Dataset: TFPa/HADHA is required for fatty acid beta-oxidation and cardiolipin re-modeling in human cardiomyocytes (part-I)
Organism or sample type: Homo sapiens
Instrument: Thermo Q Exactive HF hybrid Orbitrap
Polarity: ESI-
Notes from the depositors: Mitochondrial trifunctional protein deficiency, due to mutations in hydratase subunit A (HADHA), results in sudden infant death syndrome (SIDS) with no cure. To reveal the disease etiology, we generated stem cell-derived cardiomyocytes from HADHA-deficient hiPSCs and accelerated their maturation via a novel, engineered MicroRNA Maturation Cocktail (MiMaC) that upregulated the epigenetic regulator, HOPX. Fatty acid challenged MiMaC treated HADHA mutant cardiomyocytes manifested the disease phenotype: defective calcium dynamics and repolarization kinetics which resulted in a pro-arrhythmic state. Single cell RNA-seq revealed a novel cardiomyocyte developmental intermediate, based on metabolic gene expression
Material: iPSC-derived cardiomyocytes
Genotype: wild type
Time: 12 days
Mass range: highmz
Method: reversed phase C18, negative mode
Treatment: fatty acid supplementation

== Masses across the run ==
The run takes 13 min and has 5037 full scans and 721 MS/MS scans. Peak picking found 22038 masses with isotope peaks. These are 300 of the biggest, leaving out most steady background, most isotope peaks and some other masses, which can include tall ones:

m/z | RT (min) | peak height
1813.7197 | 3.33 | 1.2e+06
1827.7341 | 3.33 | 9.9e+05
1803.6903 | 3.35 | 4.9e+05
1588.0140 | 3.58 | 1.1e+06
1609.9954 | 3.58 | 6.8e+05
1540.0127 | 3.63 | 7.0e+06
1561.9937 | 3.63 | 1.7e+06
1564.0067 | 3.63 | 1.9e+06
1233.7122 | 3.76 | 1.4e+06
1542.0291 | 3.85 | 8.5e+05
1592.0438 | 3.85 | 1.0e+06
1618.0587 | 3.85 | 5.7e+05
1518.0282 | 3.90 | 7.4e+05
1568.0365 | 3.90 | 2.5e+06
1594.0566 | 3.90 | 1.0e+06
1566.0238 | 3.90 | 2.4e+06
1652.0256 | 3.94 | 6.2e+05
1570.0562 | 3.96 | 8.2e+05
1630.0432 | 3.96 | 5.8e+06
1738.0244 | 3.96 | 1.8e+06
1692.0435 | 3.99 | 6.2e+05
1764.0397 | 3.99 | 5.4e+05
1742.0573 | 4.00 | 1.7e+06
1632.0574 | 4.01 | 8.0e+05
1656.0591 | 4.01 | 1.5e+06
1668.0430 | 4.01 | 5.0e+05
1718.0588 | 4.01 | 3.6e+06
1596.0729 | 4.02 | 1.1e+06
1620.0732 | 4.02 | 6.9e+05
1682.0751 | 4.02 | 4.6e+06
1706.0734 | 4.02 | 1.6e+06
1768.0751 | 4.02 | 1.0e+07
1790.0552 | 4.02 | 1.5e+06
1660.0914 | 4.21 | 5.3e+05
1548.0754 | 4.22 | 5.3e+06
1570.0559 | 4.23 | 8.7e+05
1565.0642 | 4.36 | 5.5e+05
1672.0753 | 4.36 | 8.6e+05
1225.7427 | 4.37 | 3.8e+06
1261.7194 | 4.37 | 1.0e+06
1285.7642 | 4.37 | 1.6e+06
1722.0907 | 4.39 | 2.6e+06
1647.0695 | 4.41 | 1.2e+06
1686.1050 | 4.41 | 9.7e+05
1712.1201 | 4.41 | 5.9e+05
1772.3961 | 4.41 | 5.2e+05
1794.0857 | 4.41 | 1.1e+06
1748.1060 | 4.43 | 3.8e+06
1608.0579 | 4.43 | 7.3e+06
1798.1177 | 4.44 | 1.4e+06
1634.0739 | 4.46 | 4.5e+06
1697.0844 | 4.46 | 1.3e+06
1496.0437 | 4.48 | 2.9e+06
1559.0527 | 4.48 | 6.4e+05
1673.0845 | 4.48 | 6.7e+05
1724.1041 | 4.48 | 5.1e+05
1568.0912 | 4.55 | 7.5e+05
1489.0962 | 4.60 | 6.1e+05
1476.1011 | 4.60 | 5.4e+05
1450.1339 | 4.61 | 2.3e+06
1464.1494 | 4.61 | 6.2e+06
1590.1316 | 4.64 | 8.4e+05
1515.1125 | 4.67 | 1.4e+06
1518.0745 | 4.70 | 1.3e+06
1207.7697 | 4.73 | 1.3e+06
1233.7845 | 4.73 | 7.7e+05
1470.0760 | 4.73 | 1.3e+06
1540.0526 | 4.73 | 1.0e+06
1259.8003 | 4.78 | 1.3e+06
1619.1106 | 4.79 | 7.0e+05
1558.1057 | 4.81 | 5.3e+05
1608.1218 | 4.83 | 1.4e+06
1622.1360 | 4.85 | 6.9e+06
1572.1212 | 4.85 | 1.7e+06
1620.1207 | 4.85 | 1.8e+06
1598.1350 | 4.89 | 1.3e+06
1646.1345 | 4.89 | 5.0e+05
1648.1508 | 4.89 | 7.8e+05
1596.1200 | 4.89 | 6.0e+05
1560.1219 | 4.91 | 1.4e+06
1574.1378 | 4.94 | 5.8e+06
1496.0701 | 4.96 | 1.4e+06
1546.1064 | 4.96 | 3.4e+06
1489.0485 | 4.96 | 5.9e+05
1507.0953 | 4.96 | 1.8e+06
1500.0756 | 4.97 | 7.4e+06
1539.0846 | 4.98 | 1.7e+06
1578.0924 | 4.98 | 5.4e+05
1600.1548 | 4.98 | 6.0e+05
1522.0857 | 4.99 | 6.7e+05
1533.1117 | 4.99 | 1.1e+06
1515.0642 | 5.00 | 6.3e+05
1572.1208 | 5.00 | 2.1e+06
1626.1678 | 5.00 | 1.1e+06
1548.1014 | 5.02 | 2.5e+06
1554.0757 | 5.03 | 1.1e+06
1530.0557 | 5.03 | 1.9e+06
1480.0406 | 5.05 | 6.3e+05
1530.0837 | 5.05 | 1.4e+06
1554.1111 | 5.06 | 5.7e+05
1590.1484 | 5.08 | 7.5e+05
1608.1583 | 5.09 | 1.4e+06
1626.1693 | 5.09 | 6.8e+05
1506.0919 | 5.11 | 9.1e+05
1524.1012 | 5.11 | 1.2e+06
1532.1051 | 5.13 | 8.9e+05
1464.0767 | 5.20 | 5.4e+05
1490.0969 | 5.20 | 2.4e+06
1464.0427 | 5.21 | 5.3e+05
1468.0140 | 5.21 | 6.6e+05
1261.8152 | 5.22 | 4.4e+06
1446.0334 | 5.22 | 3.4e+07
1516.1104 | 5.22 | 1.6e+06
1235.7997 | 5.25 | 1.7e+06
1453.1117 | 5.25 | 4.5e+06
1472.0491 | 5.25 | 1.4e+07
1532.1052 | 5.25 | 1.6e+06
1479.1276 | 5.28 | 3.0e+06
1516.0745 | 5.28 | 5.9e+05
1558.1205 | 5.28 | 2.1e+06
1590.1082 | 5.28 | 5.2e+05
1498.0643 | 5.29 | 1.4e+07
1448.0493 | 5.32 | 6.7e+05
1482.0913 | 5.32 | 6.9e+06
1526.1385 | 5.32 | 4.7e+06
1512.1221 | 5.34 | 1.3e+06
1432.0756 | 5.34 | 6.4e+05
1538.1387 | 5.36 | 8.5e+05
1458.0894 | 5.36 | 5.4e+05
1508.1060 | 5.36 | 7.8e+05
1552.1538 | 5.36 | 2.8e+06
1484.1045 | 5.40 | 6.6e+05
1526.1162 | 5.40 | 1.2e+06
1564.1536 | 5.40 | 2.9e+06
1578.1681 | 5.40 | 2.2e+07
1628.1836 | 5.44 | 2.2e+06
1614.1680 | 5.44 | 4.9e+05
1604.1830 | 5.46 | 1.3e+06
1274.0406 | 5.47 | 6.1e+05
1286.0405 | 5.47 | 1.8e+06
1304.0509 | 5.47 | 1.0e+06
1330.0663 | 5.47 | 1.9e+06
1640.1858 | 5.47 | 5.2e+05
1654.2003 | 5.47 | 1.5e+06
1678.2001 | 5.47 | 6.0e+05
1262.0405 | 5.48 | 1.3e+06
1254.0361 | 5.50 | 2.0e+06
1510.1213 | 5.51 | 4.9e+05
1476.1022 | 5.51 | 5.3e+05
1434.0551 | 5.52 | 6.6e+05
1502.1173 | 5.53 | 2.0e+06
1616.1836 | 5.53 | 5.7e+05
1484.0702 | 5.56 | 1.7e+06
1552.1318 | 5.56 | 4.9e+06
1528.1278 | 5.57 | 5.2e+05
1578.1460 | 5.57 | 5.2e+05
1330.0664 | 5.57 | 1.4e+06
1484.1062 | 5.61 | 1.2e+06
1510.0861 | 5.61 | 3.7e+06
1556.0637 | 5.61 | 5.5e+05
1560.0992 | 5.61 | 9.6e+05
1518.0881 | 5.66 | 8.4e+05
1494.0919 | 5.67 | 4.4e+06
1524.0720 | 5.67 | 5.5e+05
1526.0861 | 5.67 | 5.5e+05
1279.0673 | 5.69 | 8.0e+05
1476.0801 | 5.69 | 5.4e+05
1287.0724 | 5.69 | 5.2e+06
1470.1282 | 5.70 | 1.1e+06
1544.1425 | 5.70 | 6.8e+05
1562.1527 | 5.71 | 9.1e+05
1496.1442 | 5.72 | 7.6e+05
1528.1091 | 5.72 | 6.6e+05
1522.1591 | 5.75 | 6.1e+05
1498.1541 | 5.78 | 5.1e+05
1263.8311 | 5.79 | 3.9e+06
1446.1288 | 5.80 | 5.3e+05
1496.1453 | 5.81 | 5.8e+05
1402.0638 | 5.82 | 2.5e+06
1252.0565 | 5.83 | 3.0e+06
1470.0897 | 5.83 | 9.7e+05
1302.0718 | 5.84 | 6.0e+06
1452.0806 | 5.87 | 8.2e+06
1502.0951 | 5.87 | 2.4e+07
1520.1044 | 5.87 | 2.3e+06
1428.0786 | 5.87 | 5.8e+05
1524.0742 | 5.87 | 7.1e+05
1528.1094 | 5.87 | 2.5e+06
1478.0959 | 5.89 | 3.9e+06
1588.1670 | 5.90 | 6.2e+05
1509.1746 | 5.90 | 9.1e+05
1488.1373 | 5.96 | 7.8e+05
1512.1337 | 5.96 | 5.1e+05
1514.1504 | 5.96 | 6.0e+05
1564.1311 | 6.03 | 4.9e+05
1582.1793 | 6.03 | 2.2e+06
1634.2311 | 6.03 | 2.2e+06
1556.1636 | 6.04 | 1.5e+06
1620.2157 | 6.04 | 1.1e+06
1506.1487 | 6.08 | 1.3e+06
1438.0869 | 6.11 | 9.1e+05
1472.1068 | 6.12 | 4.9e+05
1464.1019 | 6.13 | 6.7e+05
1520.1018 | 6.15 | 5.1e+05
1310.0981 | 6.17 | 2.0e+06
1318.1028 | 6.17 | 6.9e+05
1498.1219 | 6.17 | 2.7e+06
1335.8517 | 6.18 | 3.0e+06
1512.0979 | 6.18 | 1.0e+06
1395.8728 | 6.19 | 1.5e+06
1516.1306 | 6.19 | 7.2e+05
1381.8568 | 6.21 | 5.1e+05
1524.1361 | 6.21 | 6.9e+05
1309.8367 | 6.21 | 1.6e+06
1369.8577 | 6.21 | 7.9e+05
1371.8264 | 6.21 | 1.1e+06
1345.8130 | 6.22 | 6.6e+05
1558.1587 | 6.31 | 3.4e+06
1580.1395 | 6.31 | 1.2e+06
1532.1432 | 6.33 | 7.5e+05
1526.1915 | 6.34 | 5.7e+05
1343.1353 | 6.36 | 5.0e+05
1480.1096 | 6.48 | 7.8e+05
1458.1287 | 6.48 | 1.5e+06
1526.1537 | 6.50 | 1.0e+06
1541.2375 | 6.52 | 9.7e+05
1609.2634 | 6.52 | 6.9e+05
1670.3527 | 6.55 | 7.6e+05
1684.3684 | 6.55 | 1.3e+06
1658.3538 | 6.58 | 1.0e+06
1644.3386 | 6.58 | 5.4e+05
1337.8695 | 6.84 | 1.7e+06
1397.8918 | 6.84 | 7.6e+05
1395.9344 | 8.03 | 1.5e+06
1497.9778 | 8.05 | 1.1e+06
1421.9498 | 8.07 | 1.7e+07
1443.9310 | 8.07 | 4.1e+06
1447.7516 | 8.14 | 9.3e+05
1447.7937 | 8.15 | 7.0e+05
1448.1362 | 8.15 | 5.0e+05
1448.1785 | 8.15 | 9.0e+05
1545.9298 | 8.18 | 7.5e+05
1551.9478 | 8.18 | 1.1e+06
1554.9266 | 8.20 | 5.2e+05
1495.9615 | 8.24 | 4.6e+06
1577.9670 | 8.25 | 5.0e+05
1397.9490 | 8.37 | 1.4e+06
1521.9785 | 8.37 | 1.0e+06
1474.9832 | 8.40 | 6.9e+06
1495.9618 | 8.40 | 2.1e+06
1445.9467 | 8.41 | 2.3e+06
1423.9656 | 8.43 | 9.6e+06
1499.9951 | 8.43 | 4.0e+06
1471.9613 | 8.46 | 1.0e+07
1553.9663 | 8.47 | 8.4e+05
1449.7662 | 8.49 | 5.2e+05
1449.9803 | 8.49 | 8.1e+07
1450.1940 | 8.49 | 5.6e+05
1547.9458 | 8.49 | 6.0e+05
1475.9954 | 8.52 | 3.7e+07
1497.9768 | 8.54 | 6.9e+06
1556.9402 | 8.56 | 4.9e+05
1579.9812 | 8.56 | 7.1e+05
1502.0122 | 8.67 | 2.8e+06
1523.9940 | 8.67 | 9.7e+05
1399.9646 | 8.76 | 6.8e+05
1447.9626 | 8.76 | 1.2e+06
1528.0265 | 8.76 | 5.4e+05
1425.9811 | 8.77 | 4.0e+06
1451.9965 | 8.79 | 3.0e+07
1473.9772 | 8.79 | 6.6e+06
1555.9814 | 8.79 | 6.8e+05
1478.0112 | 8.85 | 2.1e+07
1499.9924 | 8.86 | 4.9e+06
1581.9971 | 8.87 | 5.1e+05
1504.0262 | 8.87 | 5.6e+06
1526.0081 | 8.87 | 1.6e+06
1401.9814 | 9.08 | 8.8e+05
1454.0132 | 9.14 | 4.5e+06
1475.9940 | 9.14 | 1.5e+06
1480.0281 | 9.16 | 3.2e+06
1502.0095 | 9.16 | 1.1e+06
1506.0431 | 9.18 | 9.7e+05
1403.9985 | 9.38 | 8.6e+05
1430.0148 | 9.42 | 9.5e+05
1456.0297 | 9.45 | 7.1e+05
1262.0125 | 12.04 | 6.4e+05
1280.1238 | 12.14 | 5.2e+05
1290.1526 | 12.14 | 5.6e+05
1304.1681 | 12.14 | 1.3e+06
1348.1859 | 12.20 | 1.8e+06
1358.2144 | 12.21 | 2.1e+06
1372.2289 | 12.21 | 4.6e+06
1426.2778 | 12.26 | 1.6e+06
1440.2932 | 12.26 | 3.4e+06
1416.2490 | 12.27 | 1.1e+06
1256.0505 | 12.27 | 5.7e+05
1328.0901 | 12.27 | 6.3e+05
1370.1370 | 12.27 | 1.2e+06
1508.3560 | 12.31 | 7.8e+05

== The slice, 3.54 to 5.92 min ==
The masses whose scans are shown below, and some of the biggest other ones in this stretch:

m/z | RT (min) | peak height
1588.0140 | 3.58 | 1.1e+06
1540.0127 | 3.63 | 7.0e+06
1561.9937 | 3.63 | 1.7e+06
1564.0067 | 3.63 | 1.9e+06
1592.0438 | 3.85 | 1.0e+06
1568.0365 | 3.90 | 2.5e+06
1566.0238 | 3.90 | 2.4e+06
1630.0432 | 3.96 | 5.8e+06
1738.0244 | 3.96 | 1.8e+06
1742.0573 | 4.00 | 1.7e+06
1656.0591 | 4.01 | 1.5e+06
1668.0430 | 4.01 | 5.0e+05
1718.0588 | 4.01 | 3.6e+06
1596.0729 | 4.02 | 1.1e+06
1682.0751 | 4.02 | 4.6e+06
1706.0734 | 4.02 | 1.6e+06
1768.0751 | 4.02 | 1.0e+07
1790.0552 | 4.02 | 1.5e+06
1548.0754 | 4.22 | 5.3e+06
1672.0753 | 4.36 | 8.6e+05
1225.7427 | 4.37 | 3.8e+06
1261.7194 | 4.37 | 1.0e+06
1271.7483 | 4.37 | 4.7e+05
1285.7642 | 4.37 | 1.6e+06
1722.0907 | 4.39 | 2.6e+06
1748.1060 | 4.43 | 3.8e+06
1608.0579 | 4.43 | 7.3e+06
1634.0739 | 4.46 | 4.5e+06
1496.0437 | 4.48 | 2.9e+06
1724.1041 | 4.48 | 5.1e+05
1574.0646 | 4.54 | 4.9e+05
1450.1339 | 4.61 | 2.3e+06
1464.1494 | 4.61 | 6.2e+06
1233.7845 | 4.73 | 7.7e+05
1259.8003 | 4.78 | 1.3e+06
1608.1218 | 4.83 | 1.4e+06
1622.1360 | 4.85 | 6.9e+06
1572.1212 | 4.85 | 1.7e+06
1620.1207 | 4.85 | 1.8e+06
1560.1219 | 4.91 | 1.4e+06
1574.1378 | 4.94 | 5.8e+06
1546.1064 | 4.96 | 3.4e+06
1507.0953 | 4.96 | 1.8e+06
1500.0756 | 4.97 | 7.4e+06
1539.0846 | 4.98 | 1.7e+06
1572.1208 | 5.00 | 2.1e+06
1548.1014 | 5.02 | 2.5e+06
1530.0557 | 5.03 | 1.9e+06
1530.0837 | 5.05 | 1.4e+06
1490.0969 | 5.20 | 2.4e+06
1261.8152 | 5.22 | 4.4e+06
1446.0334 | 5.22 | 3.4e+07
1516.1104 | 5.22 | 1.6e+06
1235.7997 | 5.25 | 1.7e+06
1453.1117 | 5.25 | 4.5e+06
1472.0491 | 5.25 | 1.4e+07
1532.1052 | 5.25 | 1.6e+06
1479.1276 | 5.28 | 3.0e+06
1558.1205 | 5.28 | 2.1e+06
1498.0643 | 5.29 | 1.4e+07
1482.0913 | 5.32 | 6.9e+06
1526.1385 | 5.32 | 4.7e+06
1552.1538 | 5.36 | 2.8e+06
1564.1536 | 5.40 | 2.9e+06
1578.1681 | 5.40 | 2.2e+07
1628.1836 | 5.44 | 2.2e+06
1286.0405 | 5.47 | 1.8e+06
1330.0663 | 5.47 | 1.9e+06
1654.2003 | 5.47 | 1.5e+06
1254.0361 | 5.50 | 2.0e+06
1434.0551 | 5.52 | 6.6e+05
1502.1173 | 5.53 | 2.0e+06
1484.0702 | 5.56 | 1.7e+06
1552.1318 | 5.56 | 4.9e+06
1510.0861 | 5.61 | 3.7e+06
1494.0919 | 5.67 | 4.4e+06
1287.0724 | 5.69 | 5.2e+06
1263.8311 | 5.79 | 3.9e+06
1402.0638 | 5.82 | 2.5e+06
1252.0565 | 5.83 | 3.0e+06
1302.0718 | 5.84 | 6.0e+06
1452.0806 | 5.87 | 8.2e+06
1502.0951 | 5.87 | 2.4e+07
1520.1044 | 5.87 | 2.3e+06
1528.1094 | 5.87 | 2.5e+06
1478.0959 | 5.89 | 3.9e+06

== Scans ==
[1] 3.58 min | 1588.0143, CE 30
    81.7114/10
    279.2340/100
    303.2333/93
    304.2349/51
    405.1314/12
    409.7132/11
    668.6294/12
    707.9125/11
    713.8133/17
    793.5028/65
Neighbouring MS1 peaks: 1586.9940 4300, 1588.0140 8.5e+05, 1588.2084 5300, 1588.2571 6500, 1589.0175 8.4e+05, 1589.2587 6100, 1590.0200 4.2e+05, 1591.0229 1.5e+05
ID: Best ion formula, uncertain: C88H149O20P2-. This ion alone may not settle the call. (p = 0.76)

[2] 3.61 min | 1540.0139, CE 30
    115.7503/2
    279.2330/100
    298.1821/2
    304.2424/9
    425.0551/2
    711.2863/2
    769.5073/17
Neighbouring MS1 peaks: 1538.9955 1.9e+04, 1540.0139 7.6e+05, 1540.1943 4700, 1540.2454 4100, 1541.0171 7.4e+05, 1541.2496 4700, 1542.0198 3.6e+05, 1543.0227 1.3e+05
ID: Best ion formula, uncertain: C84H149O20P2-.

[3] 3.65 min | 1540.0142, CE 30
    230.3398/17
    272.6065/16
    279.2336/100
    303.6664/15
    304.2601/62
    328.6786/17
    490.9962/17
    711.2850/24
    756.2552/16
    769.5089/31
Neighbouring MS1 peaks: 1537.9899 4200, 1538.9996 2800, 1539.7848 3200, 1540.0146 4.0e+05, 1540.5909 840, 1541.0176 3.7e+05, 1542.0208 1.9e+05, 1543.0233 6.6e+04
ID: Best ion formula, uncertain: C84H149O20P2-. This ion alone may not settle the call.

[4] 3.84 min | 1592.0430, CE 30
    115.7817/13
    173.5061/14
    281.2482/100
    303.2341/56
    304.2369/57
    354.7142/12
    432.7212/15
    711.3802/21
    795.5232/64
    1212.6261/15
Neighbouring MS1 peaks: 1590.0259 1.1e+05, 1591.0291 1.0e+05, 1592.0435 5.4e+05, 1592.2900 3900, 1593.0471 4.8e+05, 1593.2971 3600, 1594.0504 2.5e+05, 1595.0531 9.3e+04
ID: Best ion formula, uncertain: C88H153O20P2-. This ion alone may not settle the call. Much of the strong signal is not assigned to this ion.

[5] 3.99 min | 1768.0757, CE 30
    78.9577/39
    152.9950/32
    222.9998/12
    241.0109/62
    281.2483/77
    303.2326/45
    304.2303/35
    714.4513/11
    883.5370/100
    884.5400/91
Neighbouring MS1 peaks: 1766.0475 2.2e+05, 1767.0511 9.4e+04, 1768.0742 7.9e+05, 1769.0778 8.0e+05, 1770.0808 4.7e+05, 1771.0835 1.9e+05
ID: Best ion formula, uncertain: C94H161O26P2-. This ion alone may not settle the call.

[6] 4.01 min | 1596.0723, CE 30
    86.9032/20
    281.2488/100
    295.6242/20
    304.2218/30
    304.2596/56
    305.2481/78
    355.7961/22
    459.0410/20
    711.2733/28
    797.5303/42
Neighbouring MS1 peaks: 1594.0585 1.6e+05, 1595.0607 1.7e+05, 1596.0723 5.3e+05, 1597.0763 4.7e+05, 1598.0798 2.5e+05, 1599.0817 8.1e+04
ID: Composition C88H157O20P2-; not identified further. This ion alone may not settle the call.

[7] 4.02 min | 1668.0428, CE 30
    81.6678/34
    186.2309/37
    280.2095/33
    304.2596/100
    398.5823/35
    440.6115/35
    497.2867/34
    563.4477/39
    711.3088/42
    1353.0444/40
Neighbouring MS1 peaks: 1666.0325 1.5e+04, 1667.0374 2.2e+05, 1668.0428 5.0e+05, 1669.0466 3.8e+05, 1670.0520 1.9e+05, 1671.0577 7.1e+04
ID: Best ion formula, uncertain: C86H157O26P2-. This ion alone may not settle the call. Much of the strong signal is not assigned to this ion.

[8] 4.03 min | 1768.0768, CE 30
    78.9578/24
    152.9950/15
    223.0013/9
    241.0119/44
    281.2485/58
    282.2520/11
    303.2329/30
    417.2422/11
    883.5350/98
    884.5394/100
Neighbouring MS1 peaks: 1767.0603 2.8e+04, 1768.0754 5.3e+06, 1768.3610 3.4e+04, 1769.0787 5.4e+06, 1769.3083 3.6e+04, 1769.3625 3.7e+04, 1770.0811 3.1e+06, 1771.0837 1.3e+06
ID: Composition C94H161O26P2-; not identified further. This ion alone may not settle the call. Much of the strong signal is not assigned to this ion.

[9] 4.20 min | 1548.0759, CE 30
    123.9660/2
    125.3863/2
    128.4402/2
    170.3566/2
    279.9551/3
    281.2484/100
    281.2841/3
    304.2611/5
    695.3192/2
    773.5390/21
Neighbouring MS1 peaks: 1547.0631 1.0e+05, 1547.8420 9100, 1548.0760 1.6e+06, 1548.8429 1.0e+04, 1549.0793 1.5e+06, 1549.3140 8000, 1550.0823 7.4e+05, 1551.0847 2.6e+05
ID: Best ion formula, uncertain: C84H157O20P2-.

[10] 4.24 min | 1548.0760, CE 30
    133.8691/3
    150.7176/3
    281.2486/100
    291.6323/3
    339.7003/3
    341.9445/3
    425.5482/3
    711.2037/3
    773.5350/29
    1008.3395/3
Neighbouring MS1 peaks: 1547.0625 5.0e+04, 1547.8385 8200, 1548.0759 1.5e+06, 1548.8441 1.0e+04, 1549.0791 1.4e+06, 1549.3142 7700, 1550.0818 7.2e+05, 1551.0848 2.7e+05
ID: Best ion formula, uncertain: C84H157O20P2-. This ion alone may not settle the call. (p = 0.74)

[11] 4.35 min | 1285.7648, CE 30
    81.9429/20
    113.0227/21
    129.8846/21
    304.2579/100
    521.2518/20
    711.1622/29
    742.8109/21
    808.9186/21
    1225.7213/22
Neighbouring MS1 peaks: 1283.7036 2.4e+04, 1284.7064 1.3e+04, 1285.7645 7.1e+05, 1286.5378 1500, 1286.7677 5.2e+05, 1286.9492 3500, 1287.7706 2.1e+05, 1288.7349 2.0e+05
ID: Best ion formula, uncertain: C62H113N2O25-. This ion alone may not settle the call. Much of the strong signal is not assigned to this ion.

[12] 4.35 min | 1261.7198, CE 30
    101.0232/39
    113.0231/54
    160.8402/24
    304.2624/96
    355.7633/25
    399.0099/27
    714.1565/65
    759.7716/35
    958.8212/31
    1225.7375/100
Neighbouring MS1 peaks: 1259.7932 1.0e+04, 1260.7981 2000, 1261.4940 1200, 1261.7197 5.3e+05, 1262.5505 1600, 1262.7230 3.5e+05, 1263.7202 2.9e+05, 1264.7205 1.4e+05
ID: Comes out with scan 11, and the two masses fit one molecule, C60H110N2O23, as [M+CH3COO]- there and [M+Cl]- here. [M+Cl]- of C60H110N2O23; a weak lead is GA1 d18:1/16:0, CCCCCCCCCCCCCC=CC(O)C(COC1OC(CO)C(OC2OC(CO)C(OC3OC(CO)C(O)C(OC4OC(CO)C(O)C(O)C4O)C3NC(C)=O)C(O)C2O)C(O)C1O)NC(=O)CCCCCCCCCCCCCCC or something close to it. This ion alone may not settle the call. (p = 0.52)

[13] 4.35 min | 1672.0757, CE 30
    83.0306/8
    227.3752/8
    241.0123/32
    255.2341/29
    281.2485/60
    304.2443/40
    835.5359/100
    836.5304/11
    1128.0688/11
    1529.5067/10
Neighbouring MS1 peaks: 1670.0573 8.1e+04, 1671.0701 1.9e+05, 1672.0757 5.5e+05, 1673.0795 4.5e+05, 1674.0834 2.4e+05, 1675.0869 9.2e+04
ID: Best ion formula, uncertain: C86H161O26P2-. (p = 0.85) Class: Glycerophospholipids. This ion alone may not settle the call.

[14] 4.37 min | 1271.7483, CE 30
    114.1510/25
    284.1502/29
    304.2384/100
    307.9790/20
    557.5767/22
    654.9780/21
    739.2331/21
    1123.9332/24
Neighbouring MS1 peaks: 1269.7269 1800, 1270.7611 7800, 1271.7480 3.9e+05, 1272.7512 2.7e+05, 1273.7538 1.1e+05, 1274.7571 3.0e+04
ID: Elutes with scan 12, and the two masses fit one molecule, C60H110N2O23, as [M+Cl]- there and [M+HCOO]- here. So this ion is probably C61H111N2O25-.

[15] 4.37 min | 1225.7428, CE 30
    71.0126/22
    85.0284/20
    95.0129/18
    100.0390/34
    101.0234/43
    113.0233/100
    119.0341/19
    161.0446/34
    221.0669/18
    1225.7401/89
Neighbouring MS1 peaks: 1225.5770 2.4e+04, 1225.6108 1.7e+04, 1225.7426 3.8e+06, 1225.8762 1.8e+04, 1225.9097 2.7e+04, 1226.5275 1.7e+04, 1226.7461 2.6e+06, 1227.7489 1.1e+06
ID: Comes out with scan 12, and together they fit one molecule, C60H110N2O23, as [M+Cl]- there and [M-H]- here. The ion is then C60H109N2O23-.

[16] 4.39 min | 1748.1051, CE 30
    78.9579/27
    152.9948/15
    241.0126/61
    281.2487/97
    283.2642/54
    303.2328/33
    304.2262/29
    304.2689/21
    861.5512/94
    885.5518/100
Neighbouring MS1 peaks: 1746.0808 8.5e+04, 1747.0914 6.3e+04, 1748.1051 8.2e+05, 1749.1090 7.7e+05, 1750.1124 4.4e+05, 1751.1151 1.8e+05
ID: Best ion formula, uncertain: C92H165O26P2-. This ion alone may not settle the call. (p = 0.78)

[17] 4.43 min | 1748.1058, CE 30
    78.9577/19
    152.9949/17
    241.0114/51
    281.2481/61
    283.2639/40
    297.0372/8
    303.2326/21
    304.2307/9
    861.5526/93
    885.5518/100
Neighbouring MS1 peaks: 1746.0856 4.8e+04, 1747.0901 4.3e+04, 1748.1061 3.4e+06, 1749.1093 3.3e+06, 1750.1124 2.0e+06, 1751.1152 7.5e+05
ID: Best ion formula, uncertain: C92H165O26P2-. This ion alone may not settle the call.

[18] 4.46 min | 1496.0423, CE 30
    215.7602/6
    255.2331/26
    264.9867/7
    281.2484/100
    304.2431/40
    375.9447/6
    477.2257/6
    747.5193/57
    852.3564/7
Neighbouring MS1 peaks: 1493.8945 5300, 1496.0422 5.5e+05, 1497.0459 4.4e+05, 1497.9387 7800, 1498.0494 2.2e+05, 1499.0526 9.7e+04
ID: Composition C80H153O20P2-; not identified further. (p = 0.91) Class: Glycerophospholipids. This ion alone may not settle the call.

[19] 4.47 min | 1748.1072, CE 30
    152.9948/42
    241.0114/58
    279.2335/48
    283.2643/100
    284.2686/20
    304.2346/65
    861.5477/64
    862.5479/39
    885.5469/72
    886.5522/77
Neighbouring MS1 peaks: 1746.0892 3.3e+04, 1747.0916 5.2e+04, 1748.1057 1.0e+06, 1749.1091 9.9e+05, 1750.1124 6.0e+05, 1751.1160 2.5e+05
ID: Best ion formula, uncertain: C92H165O26P2-. This ion alone may not settle the call. Much of the strong signal is not assigned to this ion.

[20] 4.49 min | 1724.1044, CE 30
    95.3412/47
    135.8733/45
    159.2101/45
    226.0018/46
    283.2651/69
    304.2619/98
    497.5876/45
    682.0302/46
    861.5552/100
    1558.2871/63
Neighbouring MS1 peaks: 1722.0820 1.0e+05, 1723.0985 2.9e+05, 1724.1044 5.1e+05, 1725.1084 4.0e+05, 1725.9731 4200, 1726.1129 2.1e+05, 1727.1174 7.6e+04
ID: Composition C90H165O26P2-; not identified further. This ion alone may not settle the call. Much of the strong signal is not assigned to this ion.

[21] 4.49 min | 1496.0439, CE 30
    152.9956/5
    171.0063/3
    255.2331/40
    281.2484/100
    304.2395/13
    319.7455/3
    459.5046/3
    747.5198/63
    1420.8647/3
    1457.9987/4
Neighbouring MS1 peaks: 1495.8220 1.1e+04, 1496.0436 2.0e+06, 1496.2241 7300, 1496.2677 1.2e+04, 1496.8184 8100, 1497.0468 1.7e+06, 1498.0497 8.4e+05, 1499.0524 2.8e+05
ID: Composition C80H153O20P2-; not identified further. (p = 0.97) Class: Glycerophospholipids. This ion alone may not settle the call.

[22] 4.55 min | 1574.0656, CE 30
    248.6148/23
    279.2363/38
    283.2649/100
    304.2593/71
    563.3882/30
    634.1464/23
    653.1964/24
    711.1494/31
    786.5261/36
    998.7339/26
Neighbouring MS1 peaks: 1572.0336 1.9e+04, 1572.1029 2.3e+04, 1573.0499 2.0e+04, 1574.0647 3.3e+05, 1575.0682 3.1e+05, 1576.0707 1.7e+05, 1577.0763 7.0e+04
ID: Best ion formula, uncertain: C84H155N2O20P2-. This ion alone may not settle the call.

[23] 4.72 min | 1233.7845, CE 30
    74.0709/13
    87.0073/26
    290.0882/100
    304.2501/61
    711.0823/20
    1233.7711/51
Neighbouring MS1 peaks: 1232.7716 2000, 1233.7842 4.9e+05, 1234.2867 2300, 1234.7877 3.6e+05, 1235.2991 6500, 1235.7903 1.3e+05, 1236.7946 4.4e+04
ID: [M-H]- of C63H114N2O21; a weak lead is GM3 d20:1/20:1, CCCCCCCCC=CCCCCCCCCCC(=O)NC(COC1OC(CO)C(OC2OC(CO)C(O)C(OC3(C(=O)O)CC(O)C(NC(C)=O)C(C(O)C(O)CO)O3)C2O)C(O)C1O)C(O)C=CCCCCCCCCCCCCCCC or something close to it. (p = 0.52). Class: Sphingolipids.
Candidates for C63H114N2O21 [M-H]-, with the chance of each:
- GM3 d20:1/20:1, CCCCCCCCC=CCCCCCCCCCC(=O)NC(COC1OC(CO)C(OC2OC(CO)C(O)C(OC3(C(=O)O)CC(O)C(NC(C)=O)C(C(O)C(O)CO)O3)C2O)C(O)C1O)C(O)C=CCCCCCCCCCCCCCCC: 0.12
- GM3 d18:1/22:1, CCCCCCCCC=CCCCCCCCCCCCC(=O)NC(COC1OC(CO)C(OC2OC(CO)C(O)C(OC3(C(=O)O)CC(O)C(NC(C)=O)C(C(O)C(O)CO)O3)C2O)C(O)C1O)C(O)C=CCCCCCCCCCCCCC: 0.12
- other: 0.76

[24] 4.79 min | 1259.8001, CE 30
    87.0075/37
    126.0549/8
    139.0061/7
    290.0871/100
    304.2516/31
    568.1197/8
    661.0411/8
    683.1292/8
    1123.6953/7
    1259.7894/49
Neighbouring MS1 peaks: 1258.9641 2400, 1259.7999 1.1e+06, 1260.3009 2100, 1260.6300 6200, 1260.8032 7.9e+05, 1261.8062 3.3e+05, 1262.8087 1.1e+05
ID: Fragment formulas: 1123.6953 C57H103O21-, 290.0871 C11H16NO8-. Best ion formula, uncertain: C65H115N2O21-. (p = 0.65)

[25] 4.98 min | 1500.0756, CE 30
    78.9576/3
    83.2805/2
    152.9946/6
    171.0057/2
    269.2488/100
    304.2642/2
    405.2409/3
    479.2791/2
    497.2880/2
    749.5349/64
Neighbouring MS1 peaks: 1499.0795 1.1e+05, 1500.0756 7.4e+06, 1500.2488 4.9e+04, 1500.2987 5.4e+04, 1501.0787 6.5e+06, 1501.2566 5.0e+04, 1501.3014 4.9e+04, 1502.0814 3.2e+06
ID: Composition C80H157O20P2-; not identified further. (p = 0.96) Class: Glycerophospholipids. This ion alone may not settle the call.

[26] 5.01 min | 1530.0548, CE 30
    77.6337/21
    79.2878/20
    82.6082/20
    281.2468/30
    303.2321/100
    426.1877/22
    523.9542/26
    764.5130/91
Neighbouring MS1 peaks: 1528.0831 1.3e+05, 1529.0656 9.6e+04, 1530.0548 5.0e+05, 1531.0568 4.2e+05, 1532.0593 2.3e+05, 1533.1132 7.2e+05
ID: Composition C86H151N2O16P2-; not identified further. This ion alone may not settle the call. Much of the strong signal is not assigned to this ion.

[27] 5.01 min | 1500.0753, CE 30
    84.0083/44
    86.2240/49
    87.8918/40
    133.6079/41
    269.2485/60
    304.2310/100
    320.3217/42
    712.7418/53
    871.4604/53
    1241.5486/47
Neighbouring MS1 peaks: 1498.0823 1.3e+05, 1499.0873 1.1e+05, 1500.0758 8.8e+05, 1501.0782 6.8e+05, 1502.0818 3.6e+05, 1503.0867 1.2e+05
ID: Composition C80H157O20P2-; not identified further. This ion alone may not settle the call. Much of the strong signal is not assigned to this ion.

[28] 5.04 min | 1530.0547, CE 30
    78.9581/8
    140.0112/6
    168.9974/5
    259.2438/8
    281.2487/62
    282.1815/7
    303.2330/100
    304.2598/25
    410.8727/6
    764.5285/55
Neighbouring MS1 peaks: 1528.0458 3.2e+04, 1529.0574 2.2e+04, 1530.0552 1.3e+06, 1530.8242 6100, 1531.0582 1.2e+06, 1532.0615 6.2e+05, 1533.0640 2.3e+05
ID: [2M-H]- of PE 38:5, C43H76NO8P. This ion alone may not settle the call. (p = 0.93)

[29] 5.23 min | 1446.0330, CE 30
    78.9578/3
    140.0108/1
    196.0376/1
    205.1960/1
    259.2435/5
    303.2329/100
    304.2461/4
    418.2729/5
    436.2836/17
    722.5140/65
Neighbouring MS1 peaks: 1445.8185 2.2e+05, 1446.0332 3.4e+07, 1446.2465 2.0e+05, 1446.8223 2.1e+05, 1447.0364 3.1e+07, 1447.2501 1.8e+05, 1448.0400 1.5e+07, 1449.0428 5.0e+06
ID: Best ion formula, uncertain: C82H147N2O14P2-. This ion alone may not settle the call. (p = 0.81)

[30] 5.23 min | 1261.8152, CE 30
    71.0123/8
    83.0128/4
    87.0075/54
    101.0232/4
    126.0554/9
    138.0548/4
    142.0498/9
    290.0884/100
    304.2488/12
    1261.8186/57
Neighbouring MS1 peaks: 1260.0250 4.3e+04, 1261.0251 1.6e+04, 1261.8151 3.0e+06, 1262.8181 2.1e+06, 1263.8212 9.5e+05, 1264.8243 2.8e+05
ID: Ion C65H117N2O21-, likely [M-H]- of C65H118N2O21; structure open. (p = 0.88). Class: Sphingolipids.
Candidates for C65H118N2O21 [M-H]-, with the chance of each:
- GM3 d18:1/24:1, CCCCCCCCC=CCCCCCCCCCCCCCC(=O)NC(COC1OC(CO)C(OC2OC(CO)C(O)C(OC3(C(=O)O)CC(O)C(NC(C)=O)C(C(O)C(O)CO)O3)C2O)C(O)C1O)C(O)C=CCCCCCCCCCCCCC: 0.18
- GM3 d20:1/22:1, CCCCCCCCC=CCCCCCCCCCCCC(=O)NC(COC1OC(CO)C(OC2OC(CO)C(O)C(OC3(C(=O)O)CC(O)C(NC(C)=O)C(C(O)C(O)CO)O3)C2O)C(O)C1O)C(O)C=CCCCCCCCCCCCCCCC: 0.12
- CCCCCCC=CCCCCCCCCCC(=O)NC(COC1OC(CO)C(OC2OC(CO)C(O)C(OC3(C(=O)O)CC(O)C(NC(C)=O)C(C(O)C(O)CO)O3)C2O)C(O)C1O)C(O)C=CCCCCCCCCCCCCCCCCCCC: 0.04
- other: 0.66

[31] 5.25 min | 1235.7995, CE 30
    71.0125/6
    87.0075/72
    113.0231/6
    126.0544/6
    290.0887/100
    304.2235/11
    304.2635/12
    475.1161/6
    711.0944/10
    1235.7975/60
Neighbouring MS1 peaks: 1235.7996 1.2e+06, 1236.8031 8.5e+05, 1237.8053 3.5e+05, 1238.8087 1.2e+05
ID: Fragments: 304.2635 C20H34NO-, 290.0887 C11H16NO8-. Best ion formula, uncertain: C63H115N2O21-. (p = 0.71)

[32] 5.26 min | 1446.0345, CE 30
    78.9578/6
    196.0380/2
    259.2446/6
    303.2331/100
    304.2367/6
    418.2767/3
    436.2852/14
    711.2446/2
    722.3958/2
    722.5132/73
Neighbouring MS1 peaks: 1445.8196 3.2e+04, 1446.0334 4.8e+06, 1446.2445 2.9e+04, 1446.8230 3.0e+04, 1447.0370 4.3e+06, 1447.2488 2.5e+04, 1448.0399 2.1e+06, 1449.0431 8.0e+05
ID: Composition C82H147N2O14P2-; not identified further. (p = 0.94) Class: Glycerophospholipids. This ion alone may not settle the call.

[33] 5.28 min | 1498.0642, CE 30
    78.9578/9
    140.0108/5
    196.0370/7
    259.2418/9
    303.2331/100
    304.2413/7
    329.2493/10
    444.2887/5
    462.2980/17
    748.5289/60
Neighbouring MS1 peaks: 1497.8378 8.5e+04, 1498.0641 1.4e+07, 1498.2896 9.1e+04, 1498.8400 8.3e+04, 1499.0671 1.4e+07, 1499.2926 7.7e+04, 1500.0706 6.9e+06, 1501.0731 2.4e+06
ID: Best ion formula, uncertain: C86H151N2O14P2-. This ion alone may not settle the call. (p = 0.84)

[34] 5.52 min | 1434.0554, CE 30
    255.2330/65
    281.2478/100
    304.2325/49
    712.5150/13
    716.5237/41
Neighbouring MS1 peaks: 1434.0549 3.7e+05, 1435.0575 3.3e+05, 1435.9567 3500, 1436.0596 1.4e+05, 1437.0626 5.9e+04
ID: Composition C78H151N2O16P2-; not identified further. (p = 0.96) Class: Glycerophospholipids. This ion alone may not settle the call.

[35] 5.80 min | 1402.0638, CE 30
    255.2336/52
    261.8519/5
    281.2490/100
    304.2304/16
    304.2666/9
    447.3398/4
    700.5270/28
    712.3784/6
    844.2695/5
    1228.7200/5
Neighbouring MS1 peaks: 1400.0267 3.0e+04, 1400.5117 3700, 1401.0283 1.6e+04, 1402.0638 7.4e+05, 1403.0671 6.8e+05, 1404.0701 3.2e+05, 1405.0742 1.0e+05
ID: Composition C78H151N2O14P2-; not identified further. (p = 0.96) Class: Glycerophospholipids. This ion alone may not settle the call.

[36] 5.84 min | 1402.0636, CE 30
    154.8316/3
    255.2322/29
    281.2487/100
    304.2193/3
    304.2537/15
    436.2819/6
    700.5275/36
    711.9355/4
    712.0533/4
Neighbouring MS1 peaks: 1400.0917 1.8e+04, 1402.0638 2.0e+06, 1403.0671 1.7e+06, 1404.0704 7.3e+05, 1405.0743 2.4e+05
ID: Composition C78H151N2O14P2-; not identified further. This ion alone may not settle the call. (p = 0.96)

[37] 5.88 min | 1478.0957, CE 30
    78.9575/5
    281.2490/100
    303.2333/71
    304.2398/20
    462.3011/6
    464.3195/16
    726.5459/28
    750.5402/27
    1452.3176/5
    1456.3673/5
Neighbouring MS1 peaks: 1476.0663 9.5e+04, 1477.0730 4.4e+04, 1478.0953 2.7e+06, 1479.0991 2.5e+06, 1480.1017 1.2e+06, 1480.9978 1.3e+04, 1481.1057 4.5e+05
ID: Composition C84H155N2O14P2-; not identified further. (p = 0.93) Class: Glycerophospholipids. This ion alone may not settle the call.

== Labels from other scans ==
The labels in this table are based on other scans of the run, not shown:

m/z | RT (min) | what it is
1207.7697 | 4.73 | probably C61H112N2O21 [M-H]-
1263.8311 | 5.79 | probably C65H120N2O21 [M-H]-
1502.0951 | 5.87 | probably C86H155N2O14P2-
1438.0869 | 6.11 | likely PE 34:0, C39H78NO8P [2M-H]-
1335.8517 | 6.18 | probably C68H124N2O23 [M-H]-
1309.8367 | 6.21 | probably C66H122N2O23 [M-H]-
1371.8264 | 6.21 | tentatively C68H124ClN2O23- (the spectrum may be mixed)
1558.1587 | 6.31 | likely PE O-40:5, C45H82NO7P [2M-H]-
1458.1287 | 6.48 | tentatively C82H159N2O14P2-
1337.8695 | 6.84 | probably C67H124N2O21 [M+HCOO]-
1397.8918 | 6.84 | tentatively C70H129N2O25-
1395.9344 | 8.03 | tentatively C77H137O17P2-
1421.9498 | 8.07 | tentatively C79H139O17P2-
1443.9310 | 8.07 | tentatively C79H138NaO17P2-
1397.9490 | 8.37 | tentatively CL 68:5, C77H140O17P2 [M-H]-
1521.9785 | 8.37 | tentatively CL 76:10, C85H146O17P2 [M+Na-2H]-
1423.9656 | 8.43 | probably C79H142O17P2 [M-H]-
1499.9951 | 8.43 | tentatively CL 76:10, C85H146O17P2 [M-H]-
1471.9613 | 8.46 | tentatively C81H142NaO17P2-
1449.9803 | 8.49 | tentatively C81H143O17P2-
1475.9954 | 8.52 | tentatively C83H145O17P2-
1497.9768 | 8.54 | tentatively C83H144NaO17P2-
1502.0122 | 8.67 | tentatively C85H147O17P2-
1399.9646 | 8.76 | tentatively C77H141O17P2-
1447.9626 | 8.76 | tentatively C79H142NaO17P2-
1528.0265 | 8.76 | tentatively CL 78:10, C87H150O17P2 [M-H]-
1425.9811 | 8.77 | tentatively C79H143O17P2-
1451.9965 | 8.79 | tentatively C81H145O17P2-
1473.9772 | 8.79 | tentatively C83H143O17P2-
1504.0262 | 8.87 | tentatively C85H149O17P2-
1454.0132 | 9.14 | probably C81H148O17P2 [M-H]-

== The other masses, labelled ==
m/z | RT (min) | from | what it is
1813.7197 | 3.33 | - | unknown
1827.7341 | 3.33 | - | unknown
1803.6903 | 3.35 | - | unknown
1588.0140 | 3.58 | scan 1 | tentatively C88H149O20P2-
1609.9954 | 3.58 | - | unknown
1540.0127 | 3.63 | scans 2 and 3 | tentatively C84H149O20P2-
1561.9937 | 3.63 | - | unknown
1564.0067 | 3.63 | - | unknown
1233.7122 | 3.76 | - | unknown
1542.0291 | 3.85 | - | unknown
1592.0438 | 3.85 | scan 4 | tentatively C88H153O20P2- (the spectrum may be mixed)
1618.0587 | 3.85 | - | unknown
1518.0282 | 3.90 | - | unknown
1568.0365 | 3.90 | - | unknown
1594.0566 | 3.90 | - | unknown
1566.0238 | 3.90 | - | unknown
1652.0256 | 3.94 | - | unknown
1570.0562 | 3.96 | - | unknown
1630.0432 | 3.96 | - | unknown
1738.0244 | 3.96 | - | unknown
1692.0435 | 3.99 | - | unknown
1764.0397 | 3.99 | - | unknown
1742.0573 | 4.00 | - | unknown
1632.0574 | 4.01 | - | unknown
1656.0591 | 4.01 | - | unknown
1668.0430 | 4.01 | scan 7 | tentatively C86H157O26P2- (the spectrum may be mixed)
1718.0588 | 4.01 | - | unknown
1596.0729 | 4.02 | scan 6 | probably C88H157O20P2-
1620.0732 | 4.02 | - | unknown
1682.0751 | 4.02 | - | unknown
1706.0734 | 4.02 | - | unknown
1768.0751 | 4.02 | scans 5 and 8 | tentatively C94H161O26P2-
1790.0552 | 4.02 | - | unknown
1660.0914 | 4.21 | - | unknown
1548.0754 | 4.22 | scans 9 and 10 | tentatively C84H157O20P2-
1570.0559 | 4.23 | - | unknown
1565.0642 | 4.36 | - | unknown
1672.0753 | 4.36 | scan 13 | tentatively C86H161O26P2-
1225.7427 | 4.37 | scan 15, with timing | probably [M-H]- of the molecule that gives 1261.7194 (tentatively GA1 d18:1/16:0 or an isomer)
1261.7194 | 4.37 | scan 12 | tentatively GA1 d18:1/16:0 or an isomer, C60H110N2O23 [M+Cl]-
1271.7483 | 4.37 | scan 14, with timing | probably [M+HCOO]- of the molecule that gives 1261.7194 (tentatively GA1 d18:1/16:0 or an isomer)
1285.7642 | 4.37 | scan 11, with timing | probably [M+CH3COO]- of the molecule that gives 1261.7194 (tentatively GA1 d18:1/16:0 or an isomer)
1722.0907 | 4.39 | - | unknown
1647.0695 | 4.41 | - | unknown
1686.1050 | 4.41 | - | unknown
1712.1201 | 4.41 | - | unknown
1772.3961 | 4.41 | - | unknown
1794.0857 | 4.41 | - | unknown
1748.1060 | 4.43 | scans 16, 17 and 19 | tentatively C92H165O26P2-
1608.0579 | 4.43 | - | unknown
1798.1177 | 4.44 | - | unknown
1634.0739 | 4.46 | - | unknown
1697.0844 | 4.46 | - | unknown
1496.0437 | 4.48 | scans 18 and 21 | probably C80H153O20P2-
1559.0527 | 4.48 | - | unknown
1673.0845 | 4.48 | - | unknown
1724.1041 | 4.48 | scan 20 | probably C90H165O26P2- (the spectrum may be mixed)
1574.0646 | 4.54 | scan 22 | tentatively C84H155N2O20P2-
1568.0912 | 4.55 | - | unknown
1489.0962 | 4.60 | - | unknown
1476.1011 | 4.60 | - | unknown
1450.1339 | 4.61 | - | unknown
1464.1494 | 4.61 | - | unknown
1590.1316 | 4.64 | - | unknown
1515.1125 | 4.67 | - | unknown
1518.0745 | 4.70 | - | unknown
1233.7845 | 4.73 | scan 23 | tentatively GM3 d20:1/20:1 or an isomer, C63H114N2O21 [M-H]-
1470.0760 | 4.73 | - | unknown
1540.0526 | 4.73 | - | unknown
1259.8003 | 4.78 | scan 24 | tentatively C65H115N2O21-
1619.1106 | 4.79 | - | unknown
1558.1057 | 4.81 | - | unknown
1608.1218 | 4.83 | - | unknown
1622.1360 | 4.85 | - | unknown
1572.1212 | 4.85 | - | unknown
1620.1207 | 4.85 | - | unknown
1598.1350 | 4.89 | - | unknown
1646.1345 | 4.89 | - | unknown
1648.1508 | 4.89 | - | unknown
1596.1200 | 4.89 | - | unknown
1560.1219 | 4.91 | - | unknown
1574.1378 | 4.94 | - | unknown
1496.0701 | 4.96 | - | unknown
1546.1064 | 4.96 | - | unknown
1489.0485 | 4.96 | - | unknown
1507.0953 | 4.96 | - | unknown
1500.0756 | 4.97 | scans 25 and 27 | probably C80H157O20P2-
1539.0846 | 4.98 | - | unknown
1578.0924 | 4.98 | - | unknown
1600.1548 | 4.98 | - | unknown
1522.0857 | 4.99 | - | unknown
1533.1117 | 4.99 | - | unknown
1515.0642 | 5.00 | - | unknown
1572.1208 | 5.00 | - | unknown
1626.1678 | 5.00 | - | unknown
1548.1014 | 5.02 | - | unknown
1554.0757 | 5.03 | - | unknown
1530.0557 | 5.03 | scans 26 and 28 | likely PE 38:5, C43H76NO8P [2M-H]-
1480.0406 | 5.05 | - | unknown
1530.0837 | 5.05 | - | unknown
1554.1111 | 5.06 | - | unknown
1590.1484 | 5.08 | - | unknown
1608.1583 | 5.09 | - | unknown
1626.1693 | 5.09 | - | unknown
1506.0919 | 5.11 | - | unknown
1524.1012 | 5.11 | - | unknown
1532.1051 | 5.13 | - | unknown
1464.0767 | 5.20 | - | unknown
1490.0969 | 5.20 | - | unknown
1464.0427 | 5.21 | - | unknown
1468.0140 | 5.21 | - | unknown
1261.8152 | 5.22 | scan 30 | probably C65H118N2O21 [M-H]-
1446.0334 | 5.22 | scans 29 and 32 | tentatively C82H147N2O14P2-
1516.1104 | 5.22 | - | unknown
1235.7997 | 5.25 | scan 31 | tentatively C63H115N2O21-
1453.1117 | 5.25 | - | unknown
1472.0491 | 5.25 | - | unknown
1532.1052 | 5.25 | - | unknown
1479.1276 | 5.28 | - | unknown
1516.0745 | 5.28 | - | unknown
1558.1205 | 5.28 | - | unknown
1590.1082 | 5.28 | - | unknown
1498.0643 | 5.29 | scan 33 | tentatively C86H151N2O14P2-
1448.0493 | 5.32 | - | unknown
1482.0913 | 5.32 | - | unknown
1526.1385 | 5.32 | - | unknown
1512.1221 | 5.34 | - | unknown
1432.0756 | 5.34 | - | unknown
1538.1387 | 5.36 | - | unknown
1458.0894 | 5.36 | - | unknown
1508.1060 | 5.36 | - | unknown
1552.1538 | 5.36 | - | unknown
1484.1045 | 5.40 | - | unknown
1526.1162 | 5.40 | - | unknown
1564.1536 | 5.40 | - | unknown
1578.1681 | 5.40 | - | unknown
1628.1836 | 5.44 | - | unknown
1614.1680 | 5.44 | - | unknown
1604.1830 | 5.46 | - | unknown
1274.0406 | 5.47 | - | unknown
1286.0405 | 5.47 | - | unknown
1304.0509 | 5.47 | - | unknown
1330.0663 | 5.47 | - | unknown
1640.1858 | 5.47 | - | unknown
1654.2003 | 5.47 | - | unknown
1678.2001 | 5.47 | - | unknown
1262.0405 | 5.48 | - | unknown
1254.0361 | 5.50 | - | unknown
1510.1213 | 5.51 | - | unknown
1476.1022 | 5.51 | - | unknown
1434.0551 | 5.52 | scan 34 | probably C78H151N2O16P2-
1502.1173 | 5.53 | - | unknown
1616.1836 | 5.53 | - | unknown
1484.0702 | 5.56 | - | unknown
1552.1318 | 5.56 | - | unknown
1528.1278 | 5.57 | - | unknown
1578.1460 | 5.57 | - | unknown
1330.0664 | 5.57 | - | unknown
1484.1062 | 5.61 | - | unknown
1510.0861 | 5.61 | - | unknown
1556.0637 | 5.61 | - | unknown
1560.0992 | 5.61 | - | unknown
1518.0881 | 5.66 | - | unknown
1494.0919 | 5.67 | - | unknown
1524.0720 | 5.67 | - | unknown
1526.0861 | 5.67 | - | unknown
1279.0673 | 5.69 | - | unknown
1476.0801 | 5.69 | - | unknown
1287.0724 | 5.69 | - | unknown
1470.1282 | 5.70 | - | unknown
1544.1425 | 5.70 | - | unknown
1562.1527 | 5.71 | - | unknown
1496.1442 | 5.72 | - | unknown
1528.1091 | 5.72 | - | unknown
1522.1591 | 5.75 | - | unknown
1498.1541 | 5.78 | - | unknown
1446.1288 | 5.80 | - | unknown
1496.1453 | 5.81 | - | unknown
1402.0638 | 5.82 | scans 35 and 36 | probably C78H151N2O14P2-
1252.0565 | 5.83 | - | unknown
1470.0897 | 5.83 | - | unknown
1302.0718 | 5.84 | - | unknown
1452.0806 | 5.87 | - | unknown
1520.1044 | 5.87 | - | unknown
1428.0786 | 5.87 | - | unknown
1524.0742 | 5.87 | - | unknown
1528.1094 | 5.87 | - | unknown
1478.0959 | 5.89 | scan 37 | probably C84H155N2O14P2-
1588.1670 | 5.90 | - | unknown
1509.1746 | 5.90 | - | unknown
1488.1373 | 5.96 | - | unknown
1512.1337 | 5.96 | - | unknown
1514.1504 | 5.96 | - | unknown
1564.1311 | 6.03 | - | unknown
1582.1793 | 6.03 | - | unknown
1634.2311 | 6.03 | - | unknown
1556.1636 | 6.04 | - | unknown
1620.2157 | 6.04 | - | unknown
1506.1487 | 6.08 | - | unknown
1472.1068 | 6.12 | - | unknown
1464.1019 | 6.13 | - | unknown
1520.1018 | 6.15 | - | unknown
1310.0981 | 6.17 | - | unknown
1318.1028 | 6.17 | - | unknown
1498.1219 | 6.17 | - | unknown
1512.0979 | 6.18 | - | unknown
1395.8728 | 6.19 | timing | probably [M+CH3COO]- of the molecule that gives 1335.8517 (C68H124N2O23)
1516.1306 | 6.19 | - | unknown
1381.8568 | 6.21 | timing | probably [M+HCOO]- of the molecule that gives 1335.8517 (C68H124N2O23)
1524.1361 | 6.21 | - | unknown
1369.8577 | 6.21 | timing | probably [M+CH3COO]- of the molecule that gives 1309.8367 (C66H122N2O23)
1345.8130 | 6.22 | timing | probably [M+Cl]- of the molecule that gives 1309.8367 (C66H122N2O23)
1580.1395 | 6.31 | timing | probably [2M+Na-2H]- of the molecule that gives 1558.1587 (likely PE O-40:5)
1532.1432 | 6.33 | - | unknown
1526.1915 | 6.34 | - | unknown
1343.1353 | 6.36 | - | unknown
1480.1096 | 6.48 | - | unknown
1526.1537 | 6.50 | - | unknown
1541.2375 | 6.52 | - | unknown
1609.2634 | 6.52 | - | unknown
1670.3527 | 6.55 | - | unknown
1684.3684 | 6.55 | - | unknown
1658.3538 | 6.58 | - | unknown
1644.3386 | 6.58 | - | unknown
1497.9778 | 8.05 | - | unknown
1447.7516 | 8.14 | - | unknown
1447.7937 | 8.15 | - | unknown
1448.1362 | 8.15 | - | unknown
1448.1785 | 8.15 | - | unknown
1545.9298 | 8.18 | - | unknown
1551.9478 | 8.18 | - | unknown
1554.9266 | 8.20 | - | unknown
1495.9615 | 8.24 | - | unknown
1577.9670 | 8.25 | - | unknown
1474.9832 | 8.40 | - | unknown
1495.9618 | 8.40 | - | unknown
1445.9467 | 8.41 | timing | probably [M+Na-2H]- of the molecule that gives 1423.9656 (C79H142O17P2)
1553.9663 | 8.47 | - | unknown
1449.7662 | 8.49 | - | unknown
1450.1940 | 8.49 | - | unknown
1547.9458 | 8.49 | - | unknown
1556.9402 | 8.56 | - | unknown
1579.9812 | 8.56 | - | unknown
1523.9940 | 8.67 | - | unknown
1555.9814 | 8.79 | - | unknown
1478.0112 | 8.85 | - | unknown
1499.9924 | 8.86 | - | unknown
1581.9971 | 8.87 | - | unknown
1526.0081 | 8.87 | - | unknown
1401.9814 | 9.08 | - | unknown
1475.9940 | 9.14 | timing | probably [M+Na-2H]- of the molecule that gives 1454.0132 (C81H148O17P2)
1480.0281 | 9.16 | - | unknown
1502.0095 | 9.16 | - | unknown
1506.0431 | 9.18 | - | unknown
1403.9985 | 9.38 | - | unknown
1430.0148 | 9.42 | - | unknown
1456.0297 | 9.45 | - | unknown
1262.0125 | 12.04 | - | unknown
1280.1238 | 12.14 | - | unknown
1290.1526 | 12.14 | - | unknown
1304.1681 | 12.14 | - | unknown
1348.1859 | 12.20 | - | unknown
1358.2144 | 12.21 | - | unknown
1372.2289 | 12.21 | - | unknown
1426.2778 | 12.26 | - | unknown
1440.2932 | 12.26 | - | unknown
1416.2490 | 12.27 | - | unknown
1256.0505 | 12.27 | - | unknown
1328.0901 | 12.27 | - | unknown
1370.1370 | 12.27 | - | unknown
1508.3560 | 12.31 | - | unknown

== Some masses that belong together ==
- At 4.37 min, 4 masses probably come from one molecule, tentatively GA1 d18:1/16:0 or an isomer (C60H110N2O23): 1261.7194 [M+Cl]-, 1225.7427 [M-H]-, 1271.7483 [M+HCOO]- and 1285.7642 [M+CH3COO]-.
- At 6.18 min, 3 masses probably come from one molecule, C68H124N2O23: 1335.8517 [M-H]-, 1381.8568 [M+HCOO]- and 1395.8728 [M+CH3COO]-.
- At 6.21 min, 3 masses probably come from one molecule, C66H122N2O23: 1309.8367 [M-H]-, 1369.8577 [M+CH3COO]- and 1345.8130 [M+Cl]-.
- At 6.31 min, 2 masses probably come from one molecule, likely PE O-40:5 (C45H82NO7P): 1558.1587 [2M-H]- and 1580.1395 [2M+Na-2H]-.
- At 8.43 min, 2 masses probably come from one molecule, C79H142O17P2: 1423.9656 [M-H]- and 1445.9467 [M+Na-2H]-.
- At 9.14 min, 2 masses probably come from one molecule, C81H148O17P2: 1454.0132 [M-H]- and 1475.9940 [M+Na-2H]-.